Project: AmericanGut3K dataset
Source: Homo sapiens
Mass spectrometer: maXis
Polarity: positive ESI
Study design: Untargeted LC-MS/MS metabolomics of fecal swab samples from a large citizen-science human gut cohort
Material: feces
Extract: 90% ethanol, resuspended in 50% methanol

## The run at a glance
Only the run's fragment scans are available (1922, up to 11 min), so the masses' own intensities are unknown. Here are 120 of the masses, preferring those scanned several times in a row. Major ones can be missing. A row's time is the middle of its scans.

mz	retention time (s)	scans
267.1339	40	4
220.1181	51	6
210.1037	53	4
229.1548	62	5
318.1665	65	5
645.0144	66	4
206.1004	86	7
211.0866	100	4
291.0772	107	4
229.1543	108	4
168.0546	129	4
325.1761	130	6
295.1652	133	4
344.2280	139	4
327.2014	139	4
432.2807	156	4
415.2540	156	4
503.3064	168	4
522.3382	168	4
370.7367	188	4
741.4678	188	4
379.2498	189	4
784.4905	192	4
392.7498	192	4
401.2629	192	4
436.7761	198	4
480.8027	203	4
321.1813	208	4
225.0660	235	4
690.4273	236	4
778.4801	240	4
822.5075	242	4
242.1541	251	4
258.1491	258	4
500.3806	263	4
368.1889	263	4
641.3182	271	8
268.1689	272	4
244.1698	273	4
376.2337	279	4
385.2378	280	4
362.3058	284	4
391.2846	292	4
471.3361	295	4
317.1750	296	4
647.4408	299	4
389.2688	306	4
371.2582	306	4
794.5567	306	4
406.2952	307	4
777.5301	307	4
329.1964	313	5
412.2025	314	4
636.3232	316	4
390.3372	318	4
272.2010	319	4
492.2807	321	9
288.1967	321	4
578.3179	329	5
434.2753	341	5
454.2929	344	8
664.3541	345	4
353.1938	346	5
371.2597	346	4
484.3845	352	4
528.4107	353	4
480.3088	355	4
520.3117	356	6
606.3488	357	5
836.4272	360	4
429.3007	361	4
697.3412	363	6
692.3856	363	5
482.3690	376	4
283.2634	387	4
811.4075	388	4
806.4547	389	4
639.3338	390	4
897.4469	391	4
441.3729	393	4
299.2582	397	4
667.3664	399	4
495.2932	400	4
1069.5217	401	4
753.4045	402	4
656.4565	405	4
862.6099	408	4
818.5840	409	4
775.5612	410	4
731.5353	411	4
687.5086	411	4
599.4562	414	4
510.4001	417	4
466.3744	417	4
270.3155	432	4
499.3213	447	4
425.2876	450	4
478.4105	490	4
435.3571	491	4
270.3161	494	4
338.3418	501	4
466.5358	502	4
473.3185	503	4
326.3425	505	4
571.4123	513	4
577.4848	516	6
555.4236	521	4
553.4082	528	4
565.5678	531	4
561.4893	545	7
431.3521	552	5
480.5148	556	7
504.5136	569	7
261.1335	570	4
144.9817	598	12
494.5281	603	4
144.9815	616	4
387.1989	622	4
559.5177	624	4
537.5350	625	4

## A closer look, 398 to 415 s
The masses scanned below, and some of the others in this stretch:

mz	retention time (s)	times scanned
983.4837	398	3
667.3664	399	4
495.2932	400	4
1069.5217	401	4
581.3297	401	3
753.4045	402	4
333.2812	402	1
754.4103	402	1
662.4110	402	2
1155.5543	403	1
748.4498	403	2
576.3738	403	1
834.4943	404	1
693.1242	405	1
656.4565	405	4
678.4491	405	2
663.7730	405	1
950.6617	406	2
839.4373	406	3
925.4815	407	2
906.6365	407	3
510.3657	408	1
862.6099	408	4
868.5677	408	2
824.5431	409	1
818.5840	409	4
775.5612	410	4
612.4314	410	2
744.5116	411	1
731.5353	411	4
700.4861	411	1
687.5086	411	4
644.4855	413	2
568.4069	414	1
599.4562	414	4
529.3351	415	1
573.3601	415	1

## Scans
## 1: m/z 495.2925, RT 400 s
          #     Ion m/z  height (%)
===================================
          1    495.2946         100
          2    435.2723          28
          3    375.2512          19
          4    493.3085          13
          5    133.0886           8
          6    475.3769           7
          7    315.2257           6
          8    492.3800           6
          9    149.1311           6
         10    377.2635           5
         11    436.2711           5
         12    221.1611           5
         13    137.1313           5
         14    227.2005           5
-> Best ion formula, uncertain: C25H44NaO8+.

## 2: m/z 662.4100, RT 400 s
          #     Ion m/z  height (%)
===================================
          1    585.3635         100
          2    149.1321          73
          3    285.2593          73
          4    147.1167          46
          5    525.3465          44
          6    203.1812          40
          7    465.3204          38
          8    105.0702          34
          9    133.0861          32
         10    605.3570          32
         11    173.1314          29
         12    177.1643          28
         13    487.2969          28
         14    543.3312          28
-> Best ion formula, uncertain: C33H60NO12+.
Assigned peaks: m/z 585.3635 C31H53O10+; m/z 543.3312 C32H47O7+; m/z 465.3204 C27H45O6+; m/z 177.1643 C13H21+; m/z 173.1314 C13H17+; m/z 149.1321 C11H17+; m/z 147.1167 C11H15+; m/z 105.0702 C8H9+

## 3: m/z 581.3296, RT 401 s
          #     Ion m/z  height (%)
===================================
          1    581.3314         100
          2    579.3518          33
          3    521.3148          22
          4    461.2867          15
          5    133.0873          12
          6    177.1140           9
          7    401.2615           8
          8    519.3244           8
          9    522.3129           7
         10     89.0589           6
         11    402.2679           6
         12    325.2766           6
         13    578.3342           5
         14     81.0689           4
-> Best ion formula, uncertain: C31H49O10+. This scan alone may not settle the call.

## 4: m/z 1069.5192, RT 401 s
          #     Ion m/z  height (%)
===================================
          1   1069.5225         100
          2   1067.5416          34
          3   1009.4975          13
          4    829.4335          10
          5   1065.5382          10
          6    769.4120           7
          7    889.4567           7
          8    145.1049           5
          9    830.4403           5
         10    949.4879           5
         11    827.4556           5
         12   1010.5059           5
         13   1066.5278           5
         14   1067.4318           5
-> Best ion formula, uncertain: C51H82NaO22+.
Assigned peaks: m/z 1069.5225 C51H82NaO22+ precursor; m/z 889.4567 C45H70NaO16+; m/z 830.4403 C43H67NaO14+•; m/z 769.4120 C41H62NaO12+

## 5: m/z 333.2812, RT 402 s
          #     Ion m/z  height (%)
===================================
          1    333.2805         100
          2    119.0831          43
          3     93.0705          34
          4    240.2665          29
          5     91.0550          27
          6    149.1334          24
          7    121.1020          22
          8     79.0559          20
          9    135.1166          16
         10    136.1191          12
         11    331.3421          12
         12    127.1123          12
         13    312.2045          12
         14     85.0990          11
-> Low-mass fragments fit 127.1123 C8H15O+, 93.0705 C7H9+, 91.0550 C7H7+. Commonly read as 91.0550 (benzyl or tropylium), though other structures fit.

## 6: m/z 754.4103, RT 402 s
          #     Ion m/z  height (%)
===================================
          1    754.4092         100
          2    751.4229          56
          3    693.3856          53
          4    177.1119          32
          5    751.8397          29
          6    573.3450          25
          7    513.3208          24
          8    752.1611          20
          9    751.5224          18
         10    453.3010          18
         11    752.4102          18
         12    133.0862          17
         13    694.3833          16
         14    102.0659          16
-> Unknown.

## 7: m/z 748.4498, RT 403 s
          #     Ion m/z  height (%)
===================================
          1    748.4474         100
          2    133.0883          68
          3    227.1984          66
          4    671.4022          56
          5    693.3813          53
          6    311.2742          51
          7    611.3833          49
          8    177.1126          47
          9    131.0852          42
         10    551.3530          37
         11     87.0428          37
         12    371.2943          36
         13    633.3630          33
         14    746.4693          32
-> Low-mass fragments fit 131.0852 C10H11+.

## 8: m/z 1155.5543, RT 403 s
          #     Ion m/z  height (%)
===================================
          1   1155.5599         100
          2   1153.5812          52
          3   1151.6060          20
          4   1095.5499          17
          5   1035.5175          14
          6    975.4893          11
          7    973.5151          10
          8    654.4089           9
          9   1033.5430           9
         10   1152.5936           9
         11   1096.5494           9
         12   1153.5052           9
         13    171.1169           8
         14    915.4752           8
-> Neutral losses: C6H12O6 to 975.4893. Low-mass fragments fit 171.1169 C13H15+.

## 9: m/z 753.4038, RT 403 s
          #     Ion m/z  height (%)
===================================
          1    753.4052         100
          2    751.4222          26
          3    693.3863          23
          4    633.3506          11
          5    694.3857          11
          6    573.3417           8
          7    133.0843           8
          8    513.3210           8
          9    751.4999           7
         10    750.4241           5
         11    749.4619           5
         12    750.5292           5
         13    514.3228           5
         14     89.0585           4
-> Neutral losses: C6H12O6 to 573.3417.

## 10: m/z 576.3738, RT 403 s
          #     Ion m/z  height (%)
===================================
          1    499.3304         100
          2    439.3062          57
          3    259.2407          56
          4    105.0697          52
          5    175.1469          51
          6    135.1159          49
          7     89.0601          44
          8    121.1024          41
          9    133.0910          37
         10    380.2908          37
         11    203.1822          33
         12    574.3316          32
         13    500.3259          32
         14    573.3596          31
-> Low-mass fragments fit 135.1159 C10H15+, 105.0697 C8H9+, 89.0601 C4H9O2+. Commonly read as 89.0601 (polyethylene glycol unit), though other structures fit.

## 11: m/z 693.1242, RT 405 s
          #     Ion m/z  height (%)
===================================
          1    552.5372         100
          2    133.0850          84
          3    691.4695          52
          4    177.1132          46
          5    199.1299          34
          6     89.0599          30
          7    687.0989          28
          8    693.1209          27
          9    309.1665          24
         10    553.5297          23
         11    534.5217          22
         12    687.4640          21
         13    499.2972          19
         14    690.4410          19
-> Low-mass fragments fit 89.0599 C4H9O2+. Commonly read as 89.0599 (polyethylene glycol unit), though other structures fit.

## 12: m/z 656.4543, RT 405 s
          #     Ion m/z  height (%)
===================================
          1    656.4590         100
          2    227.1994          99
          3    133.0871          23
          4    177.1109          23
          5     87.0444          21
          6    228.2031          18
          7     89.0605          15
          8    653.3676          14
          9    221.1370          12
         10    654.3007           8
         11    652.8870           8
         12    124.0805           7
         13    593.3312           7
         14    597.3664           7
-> [M+NH4]+ of C32H62O12; probably CCCCCCCCCCCC(=O)OCCOCCOCCOCCOCCOCCOCCOCCOCCOC(C)=O or a near isomer. This scan alone may not settle the call.
Assigned peaks: m/z 656.4590 C32H66NO12+ precursor; m/z 227.1994 C14H27O2+; m/z 221.1370 C10H21O5+; m/z 177.1109 C8H17O4+; m/z 89.0605 C4H9O2+; m/z 87.0444 C4H7O2+

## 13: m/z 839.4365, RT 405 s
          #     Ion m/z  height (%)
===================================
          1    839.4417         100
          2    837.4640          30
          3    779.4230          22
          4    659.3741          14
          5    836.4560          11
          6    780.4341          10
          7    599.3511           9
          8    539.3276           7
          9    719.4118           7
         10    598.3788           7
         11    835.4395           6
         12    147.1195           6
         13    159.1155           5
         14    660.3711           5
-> Best ion formula, uncertain: C41H68NaO16+. This scan alone may not settle the call.

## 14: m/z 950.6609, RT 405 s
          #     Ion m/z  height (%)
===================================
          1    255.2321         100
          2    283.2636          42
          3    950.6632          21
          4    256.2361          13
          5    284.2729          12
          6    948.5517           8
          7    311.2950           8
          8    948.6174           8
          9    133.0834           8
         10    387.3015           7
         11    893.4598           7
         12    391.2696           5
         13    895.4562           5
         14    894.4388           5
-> Tentatively CCCCCCCCCCCCCC(=O)OCCOCCOCCOCCOCCOCCOCCOCCOCCOCCOCCOCCOCCOCCOCCOCCO or a related isomer (C46H92O18, [M+NH4]+). Likely class: Fatty Acyls. This scan alone may not settle the call.
Assigned peaks: m/z 950.6632 C46H96NO18+ precursor; m/z 391.2696 C20H39O7+; m/z 387.3015 C29H39+; m/z 311.2950 C20H39O2+; m/z 283.2636 C18H35O2+; m/z 255.2321 C16H31O2+

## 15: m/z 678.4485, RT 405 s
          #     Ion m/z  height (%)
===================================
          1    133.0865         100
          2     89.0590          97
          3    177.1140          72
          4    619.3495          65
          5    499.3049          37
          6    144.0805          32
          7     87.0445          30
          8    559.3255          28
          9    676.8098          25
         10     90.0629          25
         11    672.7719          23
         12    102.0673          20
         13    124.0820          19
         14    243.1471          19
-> Low-mass fragments fit 144.0805 C10H10N+, 89.0590 C4H9O2+, 87.0445 C4H7O2+. Commonly read as 89.0590 (polyethylene glycol unit), though other structures fit.

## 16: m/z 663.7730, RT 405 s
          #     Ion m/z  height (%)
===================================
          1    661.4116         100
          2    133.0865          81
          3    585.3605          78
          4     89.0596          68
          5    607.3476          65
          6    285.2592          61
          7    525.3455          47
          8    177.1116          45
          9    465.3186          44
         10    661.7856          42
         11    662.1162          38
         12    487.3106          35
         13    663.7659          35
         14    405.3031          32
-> Low-mass fragments fit 89.0596 C4H9O2+. Commonly read as 89.0596 (polyethylene glycol unit), though other structures fit.

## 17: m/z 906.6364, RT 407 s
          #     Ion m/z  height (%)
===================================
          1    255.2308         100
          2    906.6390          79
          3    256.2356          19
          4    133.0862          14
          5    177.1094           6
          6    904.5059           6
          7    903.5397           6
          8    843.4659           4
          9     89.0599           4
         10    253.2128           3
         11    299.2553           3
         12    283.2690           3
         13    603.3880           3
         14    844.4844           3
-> Tentatively Menaquinone-4, CC(C)=CCCC(C)=CCCC(C)=CCCC(C)=CCC1=C(C)C(=O)c2ccccc2C1=O (C31H40O2, [2M+NH4]+). This ion alone may not settle the call.
Assigned peaks: m/z 906.6390 C62H84NO4+ precursor; m/z 255.2308 C16H31O2+

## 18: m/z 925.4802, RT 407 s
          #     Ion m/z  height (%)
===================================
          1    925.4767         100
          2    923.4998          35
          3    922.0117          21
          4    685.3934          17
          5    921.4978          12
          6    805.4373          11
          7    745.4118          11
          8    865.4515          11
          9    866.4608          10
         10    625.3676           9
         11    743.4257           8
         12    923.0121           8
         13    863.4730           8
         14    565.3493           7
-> Best ion formula, uncertain: C45H74NaO18+. This scan alone may not settle the call.
Assigned peaks: m/z 925.4767 C45H74NaO18+ precursor; m/z 865.4515 C43H70NaO16+; m/z 863.4730 C44H72NaO15+; m/z 745.4118 C39H62NaO12+; m/z 625.3676 C35H54NaO8+; m/z 565.3493 C33H50NaO6+

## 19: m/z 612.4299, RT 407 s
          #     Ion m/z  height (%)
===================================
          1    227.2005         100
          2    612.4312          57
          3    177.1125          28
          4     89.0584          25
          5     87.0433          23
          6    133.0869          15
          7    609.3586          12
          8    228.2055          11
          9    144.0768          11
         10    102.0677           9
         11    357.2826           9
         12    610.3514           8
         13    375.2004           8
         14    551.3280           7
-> Likely formula C30H58O11 ([M+NH4]+, ion C30H62NO11+). This ion alone may not settle the call.
Assigned peaks: m/z 612.4312 C30H62NO11+ precursor; m/z 227.2005 C14H27O2+; m/z 177.1125 C8H17O4+; m/z 87.0433 C4H7O2+

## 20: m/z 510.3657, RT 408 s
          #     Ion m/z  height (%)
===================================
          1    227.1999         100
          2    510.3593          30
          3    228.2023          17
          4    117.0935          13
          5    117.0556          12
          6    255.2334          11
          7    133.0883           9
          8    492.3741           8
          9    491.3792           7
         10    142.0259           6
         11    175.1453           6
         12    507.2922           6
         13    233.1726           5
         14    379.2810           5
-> Likely formula C25H48O9 ([M+NH4]+, ion C25H52NO9+). This scan alone may not settle the call.
Assigned peaks: m/z 510.3593 C25H52NO9+ precursor; m/z 227.1999 C14H27O2+
Chance of each structure for C25H48O9 [M+NH4]+: CCCCCCCCCCCC(=O)OCCOCCOCCOCCOCCOCCC(=O)O: 0.30; CCCCCCCCCCCC(=O)OCCOCCOCCOCCOCCOCC(=O)OC: 0.11; something else: 0.59

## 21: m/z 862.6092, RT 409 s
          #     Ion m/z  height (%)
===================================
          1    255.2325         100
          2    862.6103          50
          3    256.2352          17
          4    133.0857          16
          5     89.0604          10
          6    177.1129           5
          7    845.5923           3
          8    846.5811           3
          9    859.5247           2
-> [M+NH4]+ of C42H84O16; probably CCCCCCCCCCCCCC(=O)OCCOCCOCCOCCOCCOCCOCCOCCOCCOCCOCCOCCOCCOCCO or a near isomer.
Assigned peaks: m/z 862.6103 C42H88NO16+ precursor; m/z 255.2325 C16H31O2+; m/z 177.1129 C8H17O4+; m/z 89.0604 C4H9O2+

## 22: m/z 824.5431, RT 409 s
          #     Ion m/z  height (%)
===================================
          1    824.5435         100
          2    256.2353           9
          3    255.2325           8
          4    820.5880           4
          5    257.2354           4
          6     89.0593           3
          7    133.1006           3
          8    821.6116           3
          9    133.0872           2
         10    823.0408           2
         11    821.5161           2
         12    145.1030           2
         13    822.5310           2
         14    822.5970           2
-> Low-mass fragments fit 89.0593 C4H9O2+. Commonly read as 89.0593 (polyethylene glycol unit), though other structures fit.

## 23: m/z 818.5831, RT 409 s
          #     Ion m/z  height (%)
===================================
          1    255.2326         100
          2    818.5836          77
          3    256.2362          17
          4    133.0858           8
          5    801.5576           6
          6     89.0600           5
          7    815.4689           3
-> Tentatively CCCCCCCCCCCCCC(=O)OCCOCCOCCOCCOCCOCCOCCOCCOCCOCCOCCOCCOCCO or a related isomer (C40H80O15, [M+NH4]+). This scan alone may not settle the call.
Assigned peaks: m/z 818.5836 C40H84NO15+ precursor; m/z 801.5576 C40H81O15+; m/z 255.2326 C16H31O2+; m/z 89.0600 C4H9O2+

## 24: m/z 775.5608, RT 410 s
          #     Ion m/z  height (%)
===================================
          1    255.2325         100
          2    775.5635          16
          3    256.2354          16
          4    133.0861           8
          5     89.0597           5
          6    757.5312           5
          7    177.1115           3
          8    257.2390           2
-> Best ion formula, uncertain: C39H81O14+. The selected precursor is its M+2 isotope peak.

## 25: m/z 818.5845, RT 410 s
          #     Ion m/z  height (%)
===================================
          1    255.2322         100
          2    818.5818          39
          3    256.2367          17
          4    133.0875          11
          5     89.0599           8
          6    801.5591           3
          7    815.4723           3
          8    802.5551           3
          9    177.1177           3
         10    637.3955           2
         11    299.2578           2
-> [M+NH4]+ of C40H80O15; probably CCCCCCCCCCCCCC(=O)OCCOCCOCCOCCOCCOCCOCCOCCOCCOCCOCCOCCOCCO or a near isomer.
Assigned peaks: m/z 818.5818 C40H84NO15+ precursor; m/z 255.2322 C16H31O2+; m/z 89.0599 C4H9O2+

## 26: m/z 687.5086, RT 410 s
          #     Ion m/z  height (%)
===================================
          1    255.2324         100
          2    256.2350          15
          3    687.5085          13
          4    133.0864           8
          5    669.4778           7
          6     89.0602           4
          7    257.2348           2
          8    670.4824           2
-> Best ion formula, uncertain: C35H73O12+. Likely class: Organooxygen compounds. The selected precursor is its M+2 isotope peak.

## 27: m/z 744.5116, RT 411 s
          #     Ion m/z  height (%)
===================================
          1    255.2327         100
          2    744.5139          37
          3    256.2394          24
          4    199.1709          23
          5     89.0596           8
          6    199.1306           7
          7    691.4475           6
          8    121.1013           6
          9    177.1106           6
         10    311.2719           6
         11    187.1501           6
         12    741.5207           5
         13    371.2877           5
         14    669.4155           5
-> Tentatively CCCCCCCCCCCC(=O)OCCOCCOCCOCCOCCOCCOCCOCCOCCOCCOCCOC(C)=O or a related isomer (C36H70O14, [M+NH4]+). This scan alone may not settle the call.
Assigned peaks: m/z 744.5139 C36H74NO14+ precursor; m/z 311.2719 C23H35+; m/z 255.2327 C16H31O2+; m/z 121.1013 C9H13+; m/z 89.0596 C4H9O2+

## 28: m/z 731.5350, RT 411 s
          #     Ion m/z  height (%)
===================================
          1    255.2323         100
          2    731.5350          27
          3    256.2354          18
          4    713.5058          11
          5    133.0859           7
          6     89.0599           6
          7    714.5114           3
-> Best ion formula, uncertain: C37H77O13+. The selected precursor is its M+2 isotope peak.

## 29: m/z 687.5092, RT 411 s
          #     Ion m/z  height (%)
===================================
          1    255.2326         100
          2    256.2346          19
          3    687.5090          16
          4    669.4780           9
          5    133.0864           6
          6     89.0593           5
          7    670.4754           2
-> Best ion formula, uncertain: C35H73O12+. Likely class: Organooxygen compounds. The selected precursor is its M+2 isotope peak.

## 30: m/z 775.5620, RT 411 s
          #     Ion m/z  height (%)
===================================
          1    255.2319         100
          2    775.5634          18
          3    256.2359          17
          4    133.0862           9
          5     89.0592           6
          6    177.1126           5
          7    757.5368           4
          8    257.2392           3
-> Best ion formula, uncertain: C39H81O14+. The selected precursor is its M+2 isotope peak.

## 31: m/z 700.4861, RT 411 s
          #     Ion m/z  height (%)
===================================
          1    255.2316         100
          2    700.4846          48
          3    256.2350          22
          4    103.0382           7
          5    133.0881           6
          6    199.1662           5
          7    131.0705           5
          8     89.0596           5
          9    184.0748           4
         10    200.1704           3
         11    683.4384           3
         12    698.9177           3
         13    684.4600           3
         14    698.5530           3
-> Likely formula C34H66O13 ([M+NH4]+, ion C34H70NO13+).
Assigned peaks: m/z 700.4846 C34H70NO13+ precursor; m/z 255.2316 C16H31O2+; m/z 184.0748 C12H10NO+; m/z 131.0705 C6H11O3+; m/z 103.0382 C4H7O3+; m/z 89.0596 C4H9O2+
Chance of each structure for C34H66O13 [M+NH4]+: CCCCCCCCCCCCCC(=O)OCCOCCOCCOCCOCCOCCOCCOCCOCCOCC(=O)O (in silico): 0.22; something else: 0.78

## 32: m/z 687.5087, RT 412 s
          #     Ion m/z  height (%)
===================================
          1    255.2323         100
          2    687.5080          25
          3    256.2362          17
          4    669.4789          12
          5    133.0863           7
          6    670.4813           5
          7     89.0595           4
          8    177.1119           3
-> Likely formula C35H72O12 ([M+H]+, ion C35H73O12+). The selected precursor is its M+2 isotope peak.

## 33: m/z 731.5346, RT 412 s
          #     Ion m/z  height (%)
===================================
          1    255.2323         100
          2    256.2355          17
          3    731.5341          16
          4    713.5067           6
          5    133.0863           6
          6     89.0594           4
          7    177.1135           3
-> Best ion formula, uncertain: C37H77O13+. The selected precursor is its M+2 isotope peak.

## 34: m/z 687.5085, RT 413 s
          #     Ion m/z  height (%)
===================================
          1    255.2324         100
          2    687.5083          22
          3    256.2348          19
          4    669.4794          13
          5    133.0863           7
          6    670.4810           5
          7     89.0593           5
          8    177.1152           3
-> Likely formula C35H72O12 ([M+H]+, ion C35H73O12+). The selected precursor is its M+2 isotope peak.

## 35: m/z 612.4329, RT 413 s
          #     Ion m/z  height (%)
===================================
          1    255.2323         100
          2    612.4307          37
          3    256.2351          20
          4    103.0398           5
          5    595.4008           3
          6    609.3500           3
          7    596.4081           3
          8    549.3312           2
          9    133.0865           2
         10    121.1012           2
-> Likely formula C30H58O11 ([M+NH4]+, ion C30H62NO11+).
Assigned peaks: m/z 612.4307 C30H62NO11+ precursor; m/z 255.2323 C16H31O2+; m/z 103.0398 C4H7O3+
Chance of each structure for C30H58O11 [M+NH4]+: CCCCCCCCCCCCCC(=O)OCCOCCOCCOCCOCCOCCOCCOCC(=O)O (in silico): 0.20; something else: 0.80

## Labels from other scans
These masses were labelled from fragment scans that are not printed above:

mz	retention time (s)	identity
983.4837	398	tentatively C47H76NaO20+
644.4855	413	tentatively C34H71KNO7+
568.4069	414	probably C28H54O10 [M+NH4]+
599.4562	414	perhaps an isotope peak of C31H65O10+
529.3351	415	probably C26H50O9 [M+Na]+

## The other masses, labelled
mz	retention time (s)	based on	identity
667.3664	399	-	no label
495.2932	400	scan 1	tentatively C25H44NaO8+
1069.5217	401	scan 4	tentatively C51H82NaO22+
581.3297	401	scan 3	tentatively C31H49O10+
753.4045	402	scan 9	no label
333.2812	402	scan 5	no label
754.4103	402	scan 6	no label
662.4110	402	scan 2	tentatively C33H60NO12+
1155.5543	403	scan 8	no label
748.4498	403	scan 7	no label
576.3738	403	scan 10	no label
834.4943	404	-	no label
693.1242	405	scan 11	no label
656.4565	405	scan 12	likely CCCCCCCCCCCC(=O)OCCOCCOCCOCCOCCOCCOCCOCCOCCOC(C)=O or an isomer, C32H62O12 [M+NH4]+, usually a lab contaminant
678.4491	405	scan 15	no label
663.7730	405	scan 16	no label
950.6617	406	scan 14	tentatively CCCCCCCCCCCCCC(=O)OCCOCCOCCOCCOCCOCCOCCOCCOCCOCCOCCOCCOCCOCCOCCOCCO or an isomer, C46H92O18 [M+NH4]+, usually a lab contaminant
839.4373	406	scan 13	tentatively C41H68NaO16+
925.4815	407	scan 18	tentatively C45H74NaO18+
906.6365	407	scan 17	tentatively Menaquinone-4, C31H40O2 [2M+NH4]+
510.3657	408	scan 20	probably C25H48O9 [M+NH4]+
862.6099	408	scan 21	likely CCCCCCCCCCCCCC(=O)OCCOCCOCCOCCOCCOCCOCCOCCOCCOCCOCCOCCOCCOCCO or an isomer, C42H84O16 [M+NH4]+, usually a lab contaminant
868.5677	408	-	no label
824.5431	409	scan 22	no label
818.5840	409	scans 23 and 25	likely CCCCCCCCCCCCCC(=O)OCCOCCOCCOCCOCCOCCOCCOCCOCCOCCOCCOCCOCCO or an isomer, C40H80O15 [M+NH4]+, usually a lab contaminant
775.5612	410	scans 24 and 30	perhaps an isotope peak of C39H81O14+
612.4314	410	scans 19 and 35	probably C30H58O11 [M+NH4]+
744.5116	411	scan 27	tentatively CCCCCCCCCCCC(=O)OCCOCCOCCOCCOCCOCCOCCOCCOCCOCCOCCOC(C)=O or an isomer, C36H70O14 [M+NH4]+, usually a lab contaminant
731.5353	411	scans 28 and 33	perhaps an isotope peak of C37H77O13+
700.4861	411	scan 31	probably C34H66O13 [M+NH4]+
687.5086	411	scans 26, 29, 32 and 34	perhaps an isotope peak of C35H73O12+
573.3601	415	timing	probably [M+Na]+ of the molecule that gives 568.4069 (C28H54O10)

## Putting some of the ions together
- At 414 s, 2 masses probably come from one molecule, C28H54O10: 568.4069 [M+NH4]+ and 573.3601 [M+Na]+.